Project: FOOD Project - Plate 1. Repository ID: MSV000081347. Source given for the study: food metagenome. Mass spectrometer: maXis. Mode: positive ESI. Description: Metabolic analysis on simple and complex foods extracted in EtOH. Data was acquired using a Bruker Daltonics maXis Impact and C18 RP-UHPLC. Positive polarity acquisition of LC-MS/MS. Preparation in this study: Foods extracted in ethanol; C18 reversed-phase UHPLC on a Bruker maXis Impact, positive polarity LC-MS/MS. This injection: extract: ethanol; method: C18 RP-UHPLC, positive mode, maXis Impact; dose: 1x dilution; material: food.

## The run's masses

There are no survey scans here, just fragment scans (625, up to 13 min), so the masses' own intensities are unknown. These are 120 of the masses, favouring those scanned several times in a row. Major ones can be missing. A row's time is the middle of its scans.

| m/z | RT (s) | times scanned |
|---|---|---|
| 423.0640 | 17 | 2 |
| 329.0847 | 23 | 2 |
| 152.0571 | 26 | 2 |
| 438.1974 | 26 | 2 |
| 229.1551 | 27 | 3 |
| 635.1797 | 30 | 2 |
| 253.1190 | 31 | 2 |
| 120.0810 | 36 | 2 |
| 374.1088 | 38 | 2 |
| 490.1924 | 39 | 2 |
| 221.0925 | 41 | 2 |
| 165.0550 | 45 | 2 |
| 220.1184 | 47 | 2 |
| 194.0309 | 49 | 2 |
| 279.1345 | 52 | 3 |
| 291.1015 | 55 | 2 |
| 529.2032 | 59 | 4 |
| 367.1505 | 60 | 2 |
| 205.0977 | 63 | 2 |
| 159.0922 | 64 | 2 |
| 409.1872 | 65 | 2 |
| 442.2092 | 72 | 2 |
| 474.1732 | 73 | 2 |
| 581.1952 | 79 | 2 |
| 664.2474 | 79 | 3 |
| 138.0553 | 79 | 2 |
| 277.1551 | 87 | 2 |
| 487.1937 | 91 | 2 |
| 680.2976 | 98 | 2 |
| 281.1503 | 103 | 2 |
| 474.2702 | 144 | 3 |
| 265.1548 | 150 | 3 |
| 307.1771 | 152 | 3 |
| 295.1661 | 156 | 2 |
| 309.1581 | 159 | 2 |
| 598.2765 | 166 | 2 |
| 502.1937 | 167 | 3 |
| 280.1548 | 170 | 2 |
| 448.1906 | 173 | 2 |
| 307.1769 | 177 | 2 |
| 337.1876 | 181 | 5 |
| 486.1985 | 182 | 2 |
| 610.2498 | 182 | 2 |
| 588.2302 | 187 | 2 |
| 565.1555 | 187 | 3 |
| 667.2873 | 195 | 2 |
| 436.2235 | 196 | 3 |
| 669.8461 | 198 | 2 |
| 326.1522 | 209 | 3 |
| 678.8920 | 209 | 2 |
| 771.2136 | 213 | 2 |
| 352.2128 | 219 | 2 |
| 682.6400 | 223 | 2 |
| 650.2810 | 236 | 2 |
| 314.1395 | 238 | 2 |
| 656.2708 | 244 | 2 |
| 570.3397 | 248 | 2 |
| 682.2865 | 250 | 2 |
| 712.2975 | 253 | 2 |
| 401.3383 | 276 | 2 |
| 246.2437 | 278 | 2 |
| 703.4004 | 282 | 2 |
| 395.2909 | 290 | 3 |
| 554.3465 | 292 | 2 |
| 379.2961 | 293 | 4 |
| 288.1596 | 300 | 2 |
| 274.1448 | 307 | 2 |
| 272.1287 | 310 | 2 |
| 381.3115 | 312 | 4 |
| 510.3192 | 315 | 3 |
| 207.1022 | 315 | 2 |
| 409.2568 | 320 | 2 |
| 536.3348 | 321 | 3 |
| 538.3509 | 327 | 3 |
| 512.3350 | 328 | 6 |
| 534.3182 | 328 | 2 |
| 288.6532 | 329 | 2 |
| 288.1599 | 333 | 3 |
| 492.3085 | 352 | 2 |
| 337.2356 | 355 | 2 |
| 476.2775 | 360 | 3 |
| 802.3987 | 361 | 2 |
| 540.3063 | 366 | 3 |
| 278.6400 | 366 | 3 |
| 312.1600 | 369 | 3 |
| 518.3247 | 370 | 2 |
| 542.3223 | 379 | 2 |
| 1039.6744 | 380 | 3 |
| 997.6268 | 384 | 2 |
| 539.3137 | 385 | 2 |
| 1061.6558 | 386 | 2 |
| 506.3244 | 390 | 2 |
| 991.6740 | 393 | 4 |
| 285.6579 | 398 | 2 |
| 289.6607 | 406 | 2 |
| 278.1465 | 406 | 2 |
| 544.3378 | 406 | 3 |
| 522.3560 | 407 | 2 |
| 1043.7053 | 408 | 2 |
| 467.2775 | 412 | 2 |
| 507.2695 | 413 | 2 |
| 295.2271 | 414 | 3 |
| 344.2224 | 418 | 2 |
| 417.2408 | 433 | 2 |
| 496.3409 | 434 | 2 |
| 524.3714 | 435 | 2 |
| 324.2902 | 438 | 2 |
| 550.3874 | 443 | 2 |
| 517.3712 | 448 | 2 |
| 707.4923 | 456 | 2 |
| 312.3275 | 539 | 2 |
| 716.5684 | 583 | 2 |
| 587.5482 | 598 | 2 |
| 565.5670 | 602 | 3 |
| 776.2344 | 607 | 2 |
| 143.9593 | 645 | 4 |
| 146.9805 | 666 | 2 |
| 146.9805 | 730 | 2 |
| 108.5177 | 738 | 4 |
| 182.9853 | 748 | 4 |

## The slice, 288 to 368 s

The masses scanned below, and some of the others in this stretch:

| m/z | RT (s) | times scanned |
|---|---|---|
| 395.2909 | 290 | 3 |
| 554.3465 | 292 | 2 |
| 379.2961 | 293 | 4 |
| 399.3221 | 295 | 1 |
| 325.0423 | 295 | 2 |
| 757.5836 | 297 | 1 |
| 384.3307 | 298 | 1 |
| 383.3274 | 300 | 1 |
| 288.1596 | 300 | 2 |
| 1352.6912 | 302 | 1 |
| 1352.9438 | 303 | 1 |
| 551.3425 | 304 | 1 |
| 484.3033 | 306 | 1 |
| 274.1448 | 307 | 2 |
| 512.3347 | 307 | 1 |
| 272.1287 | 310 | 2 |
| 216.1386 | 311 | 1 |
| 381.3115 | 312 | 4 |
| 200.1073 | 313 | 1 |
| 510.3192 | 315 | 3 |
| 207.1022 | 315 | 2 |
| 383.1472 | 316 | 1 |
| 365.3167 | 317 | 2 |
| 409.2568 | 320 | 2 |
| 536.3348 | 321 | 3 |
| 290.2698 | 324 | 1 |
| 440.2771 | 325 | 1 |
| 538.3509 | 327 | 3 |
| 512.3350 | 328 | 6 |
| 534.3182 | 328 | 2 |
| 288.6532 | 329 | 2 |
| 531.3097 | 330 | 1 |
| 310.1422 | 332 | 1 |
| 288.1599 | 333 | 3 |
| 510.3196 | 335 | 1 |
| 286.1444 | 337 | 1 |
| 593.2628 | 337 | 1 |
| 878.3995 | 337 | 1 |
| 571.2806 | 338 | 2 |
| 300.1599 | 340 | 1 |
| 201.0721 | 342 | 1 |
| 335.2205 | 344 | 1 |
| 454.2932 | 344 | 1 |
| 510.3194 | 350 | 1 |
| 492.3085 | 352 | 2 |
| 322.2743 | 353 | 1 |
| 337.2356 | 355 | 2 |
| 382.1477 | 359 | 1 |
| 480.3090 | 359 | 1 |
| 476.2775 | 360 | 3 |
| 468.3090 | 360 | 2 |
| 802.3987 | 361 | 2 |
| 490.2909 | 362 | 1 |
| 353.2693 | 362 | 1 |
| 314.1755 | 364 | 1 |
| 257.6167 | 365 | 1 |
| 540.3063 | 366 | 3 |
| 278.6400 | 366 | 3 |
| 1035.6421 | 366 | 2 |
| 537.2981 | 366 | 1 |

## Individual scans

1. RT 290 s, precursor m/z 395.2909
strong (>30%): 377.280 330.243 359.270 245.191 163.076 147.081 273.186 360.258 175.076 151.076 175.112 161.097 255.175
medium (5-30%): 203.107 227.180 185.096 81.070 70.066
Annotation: Likely formula C22H38N2O4 ([M+H]+, ion C22H39N2O4+). Confidence 0.77.

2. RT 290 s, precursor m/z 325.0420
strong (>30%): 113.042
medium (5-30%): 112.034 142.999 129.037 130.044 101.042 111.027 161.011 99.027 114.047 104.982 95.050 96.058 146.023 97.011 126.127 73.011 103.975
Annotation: Small ions: 95.050 C6H7O+.

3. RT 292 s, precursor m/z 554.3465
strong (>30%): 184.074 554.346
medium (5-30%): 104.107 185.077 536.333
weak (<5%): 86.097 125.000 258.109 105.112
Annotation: Likely formula C26H52NO9P ([M+H]+, ion C26H53NO9P+). Confidence 0.97. Likely class: Glycerophospholipids.
Ranked candidates for C26H52NO9P [M+H]+:
- CC(=O)OC(COCCCCCCCCCCCCCCCC(=O)O)COP(=O)([O-])OCC[N+](C)(C)C 9%
- not listed 91%

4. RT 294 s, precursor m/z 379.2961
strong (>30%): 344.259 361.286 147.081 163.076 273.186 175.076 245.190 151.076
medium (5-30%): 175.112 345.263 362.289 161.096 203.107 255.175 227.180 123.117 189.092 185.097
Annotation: Best ion formula, uncertain: C22H39N2O3+. Confidence 0.54.

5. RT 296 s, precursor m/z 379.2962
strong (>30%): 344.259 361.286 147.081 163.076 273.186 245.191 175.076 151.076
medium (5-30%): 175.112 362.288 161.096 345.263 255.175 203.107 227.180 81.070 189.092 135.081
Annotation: Best ion formula, uncertain: C22H39N2O3+. Confidence 0.54.

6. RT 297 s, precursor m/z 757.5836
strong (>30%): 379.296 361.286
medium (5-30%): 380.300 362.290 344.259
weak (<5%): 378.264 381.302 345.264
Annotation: The ion at 379.296 would be the monomer if this is a proton-bound dimer. Ranked ion formulas (unconfirmed): C42H82N2O7P+, score 0.14.

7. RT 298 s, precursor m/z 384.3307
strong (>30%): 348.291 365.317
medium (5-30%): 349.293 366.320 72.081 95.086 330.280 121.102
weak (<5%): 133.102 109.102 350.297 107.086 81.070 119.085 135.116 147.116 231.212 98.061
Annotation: Likely formula C22H42N2O3 ([M+H]+, ion C22H43N2O3+). What was isolated is the M+1 isotope of that ion. Confidence 0.74.

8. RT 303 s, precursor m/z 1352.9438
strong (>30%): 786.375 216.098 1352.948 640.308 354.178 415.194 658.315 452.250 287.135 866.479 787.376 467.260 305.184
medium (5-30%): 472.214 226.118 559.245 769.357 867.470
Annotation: Not annotated.

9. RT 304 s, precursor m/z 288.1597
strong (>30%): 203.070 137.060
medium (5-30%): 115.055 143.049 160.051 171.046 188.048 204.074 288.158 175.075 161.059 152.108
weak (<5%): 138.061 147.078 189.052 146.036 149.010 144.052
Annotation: Fragment formulas: 203.070 C12H11O3+, 143.049 C10H7O+, 137.060 C8H9O2+, 115.055 C9H7+. Ion formula C17H22NO3+; adduct and structure open. Confidence 1.00. Likely class: Phenols.

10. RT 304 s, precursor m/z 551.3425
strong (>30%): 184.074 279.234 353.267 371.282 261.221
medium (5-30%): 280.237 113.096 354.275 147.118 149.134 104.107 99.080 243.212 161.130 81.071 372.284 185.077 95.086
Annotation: Small ions: 104.107 C5H14NO+, 95.086 C7H11+, 81.071 C6H9+.

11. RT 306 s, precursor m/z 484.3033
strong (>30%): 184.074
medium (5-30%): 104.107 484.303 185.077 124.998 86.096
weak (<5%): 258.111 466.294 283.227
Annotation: Assigned product ions: 184.074 C5H15NO4P+, 104.107 C5H14NO+. A weak lead: LPC 14:0;O, C22H46NO8P, [M+H]+. Confidence 0.92.

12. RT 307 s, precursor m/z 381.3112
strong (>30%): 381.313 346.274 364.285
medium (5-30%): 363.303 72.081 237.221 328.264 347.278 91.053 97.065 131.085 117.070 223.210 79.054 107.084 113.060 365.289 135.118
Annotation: Ion formula C22H41N2O3+; adduct and structure open. Confidence 0.98.

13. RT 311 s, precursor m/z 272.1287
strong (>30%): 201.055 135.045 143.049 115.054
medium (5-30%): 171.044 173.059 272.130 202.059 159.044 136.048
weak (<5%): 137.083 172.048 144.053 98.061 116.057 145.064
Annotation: Assigned product ions: 201.055 C12H9O3+, 135.045 C8H7O2+. Neutral formula C16H17NO3 ([M+H]+); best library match Piperyline, SMILES O=C(C=CC=Cc1ccc2c(c1)OCO2)N1CCCC1. Compound class: Benzodioxoles.

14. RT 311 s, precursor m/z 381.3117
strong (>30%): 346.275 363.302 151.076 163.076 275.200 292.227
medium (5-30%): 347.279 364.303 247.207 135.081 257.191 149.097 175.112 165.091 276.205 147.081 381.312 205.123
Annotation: Assigned ions: 363.302 C22H39N2O2+, 346.275 C22H36NO2+, 163.076 C10H11O2+, 151.076 C9H11O2+. Best ion formula, uncertain: C22H41N2O3+. Confidence 0.55.

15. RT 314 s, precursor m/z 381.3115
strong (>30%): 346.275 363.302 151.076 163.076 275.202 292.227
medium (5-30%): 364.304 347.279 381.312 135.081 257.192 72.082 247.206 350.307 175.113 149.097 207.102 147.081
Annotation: Best ion formula, uncertain: C22H41N2O3+. Confidence 0.55.

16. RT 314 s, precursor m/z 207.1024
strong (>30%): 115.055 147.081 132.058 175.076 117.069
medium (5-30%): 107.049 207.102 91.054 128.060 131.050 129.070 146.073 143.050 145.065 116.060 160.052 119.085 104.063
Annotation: Ion formula C12H15O3+; adduct and structure open. Confidence 1.00.
Ranked candidates for C12H14O3 [M+H]+:
- 1,3-dimethoxy-5,6-dihydronaphthalen-2-ol, COc1cc2c(c(OC)c1O)C=CCC2 7%
- 4-[(1E)-buta-1,3-dienyl]-2,6-dimethoxyphenol, C=CC=Cc1cc(OC)c(O)c(OC)c1 5%
- not listed 88%

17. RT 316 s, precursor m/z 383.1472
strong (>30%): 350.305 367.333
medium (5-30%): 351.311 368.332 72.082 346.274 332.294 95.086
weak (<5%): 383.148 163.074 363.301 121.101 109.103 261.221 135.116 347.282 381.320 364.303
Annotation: Best ion formula, uncertain: C20H24NaO6+. Much of the strong signal is not assigned to this ion.

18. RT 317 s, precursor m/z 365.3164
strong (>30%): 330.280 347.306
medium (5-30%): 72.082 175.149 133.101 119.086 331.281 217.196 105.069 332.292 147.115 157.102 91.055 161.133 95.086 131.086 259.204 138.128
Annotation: A weak lead: FA 18:3;O amide of putrescine, C22H40N2O2, [M+H]+. Confidence 0.87.

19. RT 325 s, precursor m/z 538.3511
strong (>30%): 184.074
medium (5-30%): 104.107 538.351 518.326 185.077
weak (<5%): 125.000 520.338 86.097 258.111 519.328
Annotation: Assigned product ions: 184.074 C5H15NO4P+, 125.000 C2H6O4P+, 104.107 C5H14NO+. Likely formula C26H52NO8P ([M+H]+, ion C26H53NO8P+). Confidence 0.98. Likely class: Glycerophospholipids.

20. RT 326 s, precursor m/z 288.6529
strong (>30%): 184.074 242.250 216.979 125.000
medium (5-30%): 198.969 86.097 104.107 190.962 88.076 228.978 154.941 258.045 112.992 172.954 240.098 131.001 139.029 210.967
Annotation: Small ions: 88.076 C4H10NO+, 86.097 C5H12N+.

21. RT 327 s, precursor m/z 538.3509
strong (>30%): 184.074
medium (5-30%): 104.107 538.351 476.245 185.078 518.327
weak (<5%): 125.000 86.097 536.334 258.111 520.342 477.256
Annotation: Assigned ions: 184.074 C5H15NO4P+, 104.107 C5H14NO+. Likely formula C26H52NO8P ([M+H]+, ion C26H53NO8P+). Confidence 0.98. Likely class: Glycerophospholipids.

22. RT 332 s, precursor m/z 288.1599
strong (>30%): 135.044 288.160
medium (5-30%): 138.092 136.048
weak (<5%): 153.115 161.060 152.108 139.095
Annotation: Diagnostic: 135.044 methylenedioxybenzyl or methoxybenzoyl. [M+H]+, C17H21NO3, O=C(C=CCCc1ccc2c(c1)OCO2)N1CCCCC1, Piperanine [level 2]. Class: Organoheterocyclic compounds > Benzodioxoles.

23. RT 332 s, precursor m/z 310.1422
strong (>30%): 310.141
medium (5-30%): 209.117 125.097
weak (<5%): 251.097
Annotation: Elutes with scan 22, and together they fit one molecule, C17H21NO3, as [M+H]+ there and [M+Na]+ here. So this ion is probably C17H21NNaO3+.

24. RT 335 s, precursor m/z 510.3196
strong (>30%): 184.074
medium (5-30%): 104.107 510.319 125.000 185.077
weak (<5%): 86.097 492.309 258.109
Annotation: Fragment formulas: 184.074 C5H15NO4P+, 125.000 C2H6O4P+, 104.107 C5H14NO+, 86.097 C5H12N+. A weak lead: LPC 16:1;O, C24H48NO8P, [M+H]+. Confidence 0.95.

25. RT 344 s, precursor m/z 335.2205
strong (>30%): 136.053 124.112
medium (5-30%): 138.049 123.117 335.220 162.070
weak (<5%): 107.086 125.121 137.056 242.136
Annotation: Small ions: 124.112 C8H14N+, 123.117 C9H15+.

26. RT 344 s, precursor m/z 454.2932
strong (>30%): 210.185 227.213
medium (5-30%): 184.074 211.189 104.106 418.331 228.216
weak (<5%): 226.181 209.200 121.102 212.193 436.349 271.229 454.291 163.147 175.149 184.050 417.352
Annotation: Fragment formulas: 210.185 C13H24NO+, 184.074 C5H15NO4P+. A weak lead: LPC 13:0, C21H44NO7P, [M+H]+. Confidence 0.65.

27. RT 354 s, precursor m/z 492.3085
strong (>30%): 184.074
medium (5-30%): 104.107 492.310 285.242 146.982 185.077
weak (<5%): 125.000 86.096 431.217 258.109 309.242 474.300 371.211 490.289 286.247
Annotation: Assigned product ions: 184.074 C5H15NO4P+, 104.107 C5H14NO+. Probably LPC 16:2, C24H46NO7P, as [M+H]+. Confidence 0.88.

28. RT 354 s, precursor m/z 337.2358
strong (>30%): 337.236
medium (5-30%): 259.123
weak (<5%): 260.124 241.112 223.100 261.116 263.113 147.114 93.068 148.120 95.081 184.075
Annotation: Best ion formula, uncertain: C18H34NaO4+. This scan alone may not settle the call.

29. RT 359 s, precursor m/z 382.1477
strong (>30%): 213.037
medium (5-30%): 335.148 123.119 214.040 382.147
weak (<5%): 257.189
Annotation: Best ion formula, uncertain: C16H25NNaO8+. Confidence 0.64.

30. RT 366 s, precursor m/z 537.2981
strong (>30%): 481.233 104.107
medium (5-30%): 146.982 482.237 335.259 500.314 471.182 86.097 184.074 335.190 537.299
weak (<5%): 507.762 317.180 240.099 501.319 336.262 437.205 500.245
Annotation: Small ions: 104.107 C5H14NO+, 86.097 C5H12N+. Possible markers: 104.107 (choline).

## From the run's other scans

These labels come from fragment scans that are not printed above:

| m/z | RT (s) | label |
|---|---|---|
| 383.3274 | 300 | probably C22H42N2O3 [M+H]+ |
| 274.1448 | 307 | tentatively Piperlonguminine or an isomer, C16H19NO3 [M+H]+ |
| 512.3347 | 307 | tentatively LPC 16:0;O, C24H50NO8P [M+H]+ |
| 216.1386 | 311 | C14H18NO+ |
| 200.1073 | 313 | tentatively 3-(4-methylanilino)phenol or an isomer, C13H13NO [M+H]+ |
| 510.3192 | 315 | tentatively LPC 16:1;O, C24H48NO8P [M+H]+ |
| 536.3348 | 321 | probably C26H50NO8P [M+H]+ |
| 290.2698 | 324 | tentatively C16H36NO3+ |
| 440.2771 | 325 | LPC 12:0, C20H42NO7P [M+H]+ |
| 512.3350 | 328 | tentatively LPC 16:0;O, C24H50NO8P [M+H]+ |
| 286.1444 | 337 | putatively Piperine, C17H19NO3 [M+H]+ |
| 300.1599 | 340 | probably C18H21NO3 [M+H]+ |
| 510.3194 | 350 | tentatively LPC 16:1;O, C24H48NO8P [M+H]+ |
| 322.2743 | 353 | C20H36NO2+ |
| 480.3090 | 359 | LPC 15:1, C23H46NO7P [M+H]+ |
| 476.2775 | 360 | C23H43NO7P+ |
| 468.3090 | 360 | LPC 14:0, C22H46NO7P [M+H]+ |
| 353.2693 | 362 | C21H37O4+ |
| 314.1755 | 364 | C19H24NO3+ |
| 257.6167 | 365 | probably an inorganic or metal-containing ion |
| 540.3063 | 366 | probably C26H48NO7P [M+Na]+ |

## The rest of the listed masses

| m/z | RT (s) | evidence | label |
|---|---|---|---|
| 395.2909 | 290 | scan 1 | probably C22H38N2O4 [M+H]+ |
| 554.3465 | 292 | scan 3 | probably C26H52NO9P [M+H]+ |
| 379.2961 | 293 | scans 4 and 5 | tentatively C22H39N2O3+ |
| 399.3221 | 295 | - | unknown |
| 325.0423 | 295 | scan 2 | unknown |
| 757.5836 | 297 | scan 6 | unknown |
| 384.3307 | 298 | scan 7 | perhaps an isotope peak of C22H43N2O3+ |
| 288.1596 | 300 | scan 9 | C17H22NO3+ |
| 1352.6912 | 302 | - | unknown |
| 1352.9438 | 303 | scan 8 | unknown |
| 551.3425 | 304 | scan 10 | unknown |
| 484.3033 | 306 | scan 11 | tentatively LPC 14:0;O, C22H46NO8P [M+H]+ |
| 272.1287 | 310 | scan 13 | putatively Piperyline, C16H17NO3 [M+H]+ |
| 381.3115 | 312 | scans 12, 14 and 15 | C22H41N2O3+ |
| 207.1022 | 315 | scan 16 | C12H15O3+ |
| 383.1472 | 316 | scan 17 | tentatively C20H24NaO6+ (the spectrum may be mixed) |
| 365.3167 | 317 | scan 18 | tentatively FA 18:3;O amide of putrescine, C22H40N2O2 [M+H]+ |
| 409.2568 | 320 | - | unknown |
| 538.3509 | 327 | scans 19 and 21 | probably C26H52NO8P [M+H]+ |
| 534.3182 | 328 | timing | probably [M+Na]+ of the molecule that gives 512.3350 (tentatively LPC 16:0;O) |
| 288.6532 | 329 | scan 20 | unknown |
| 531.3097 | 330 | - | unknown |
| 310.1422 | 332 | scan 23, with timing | probably [M+Na]+ of the molecule that gives 288.1599 (putatively Piperanine) |
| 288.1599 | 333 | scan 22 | putatively Piperanine, C17H21NO3 [M+H]+ |
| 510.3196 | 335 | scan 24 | tentatively LPC 16:1;O, C24H48NO8P [M+H]+ |
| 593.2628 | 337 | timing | probably [2M+Na]+ of the molecule that gives 286.1444 (putatively Piperine) |
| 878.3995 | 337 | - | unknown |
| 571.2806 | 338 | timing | probably [2M+H]+ of the molecule that gives 286.1444 (putatively Piperine) |
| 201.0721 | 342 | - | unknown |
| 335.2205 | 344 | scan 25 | unknown |
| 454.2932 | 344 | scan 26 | tentatively LPC 13:0, C21H44NO7P [M+H]+, often an added standard |
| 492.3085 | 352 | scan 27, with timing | likely LPC 16:2, C24H46NO7P [M+H]+, though it may just be [M+H-H2O]+ of the molecule that gives 510.3194 (tentatively LPC 16:1;O) |
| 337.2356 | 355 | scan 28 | tentatively C18H34NaO4+ |
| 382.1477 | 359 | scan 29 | tentatively C16H25NNaO8+ |
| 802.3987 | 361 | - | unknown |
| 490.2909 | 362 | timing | probably [M+Na]+ of the molecule that gives 468.3090 (LPC 14:0) |
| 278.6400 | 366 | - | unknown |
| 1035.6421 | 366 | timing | probably [2M+H]+ of the molecule that gives 540.3063 (C26H48NO7P) |
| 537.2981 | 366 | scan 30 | unknown |

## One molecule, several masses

- At 328 s, 2 masses probably come from one molecule, tentatively LPC 16:0;O (C24H50NO8P): 512.3350 [M+H]+ and 534.3182 [M+Na]+.
- At 333 s, 2 masses probably come from one molecule, putatively Piperanine (C17H21NO3): 288.1599 [M+H]+ and 310.1422 [M+Na]+.
- At 337 s, 3 masses probably come from one molecule, putatively Piperine (C17H19NO3): 286.1444 [M+H]+, 571.2806 [2M+H]+ and 593.2628 [2M+Na]+.
- At 360 s, 2 masses probably come from one molecule, LPC 14:0 (C22H46NO7P): 468.3090 [M+H]+ and 490.2909 [M+Na]+.
- At 366 s, 2 masses probably come from one molecule, C26H48NO7P: 540.3063 [M+Na]+ and 1035.6421 [2M+H]+.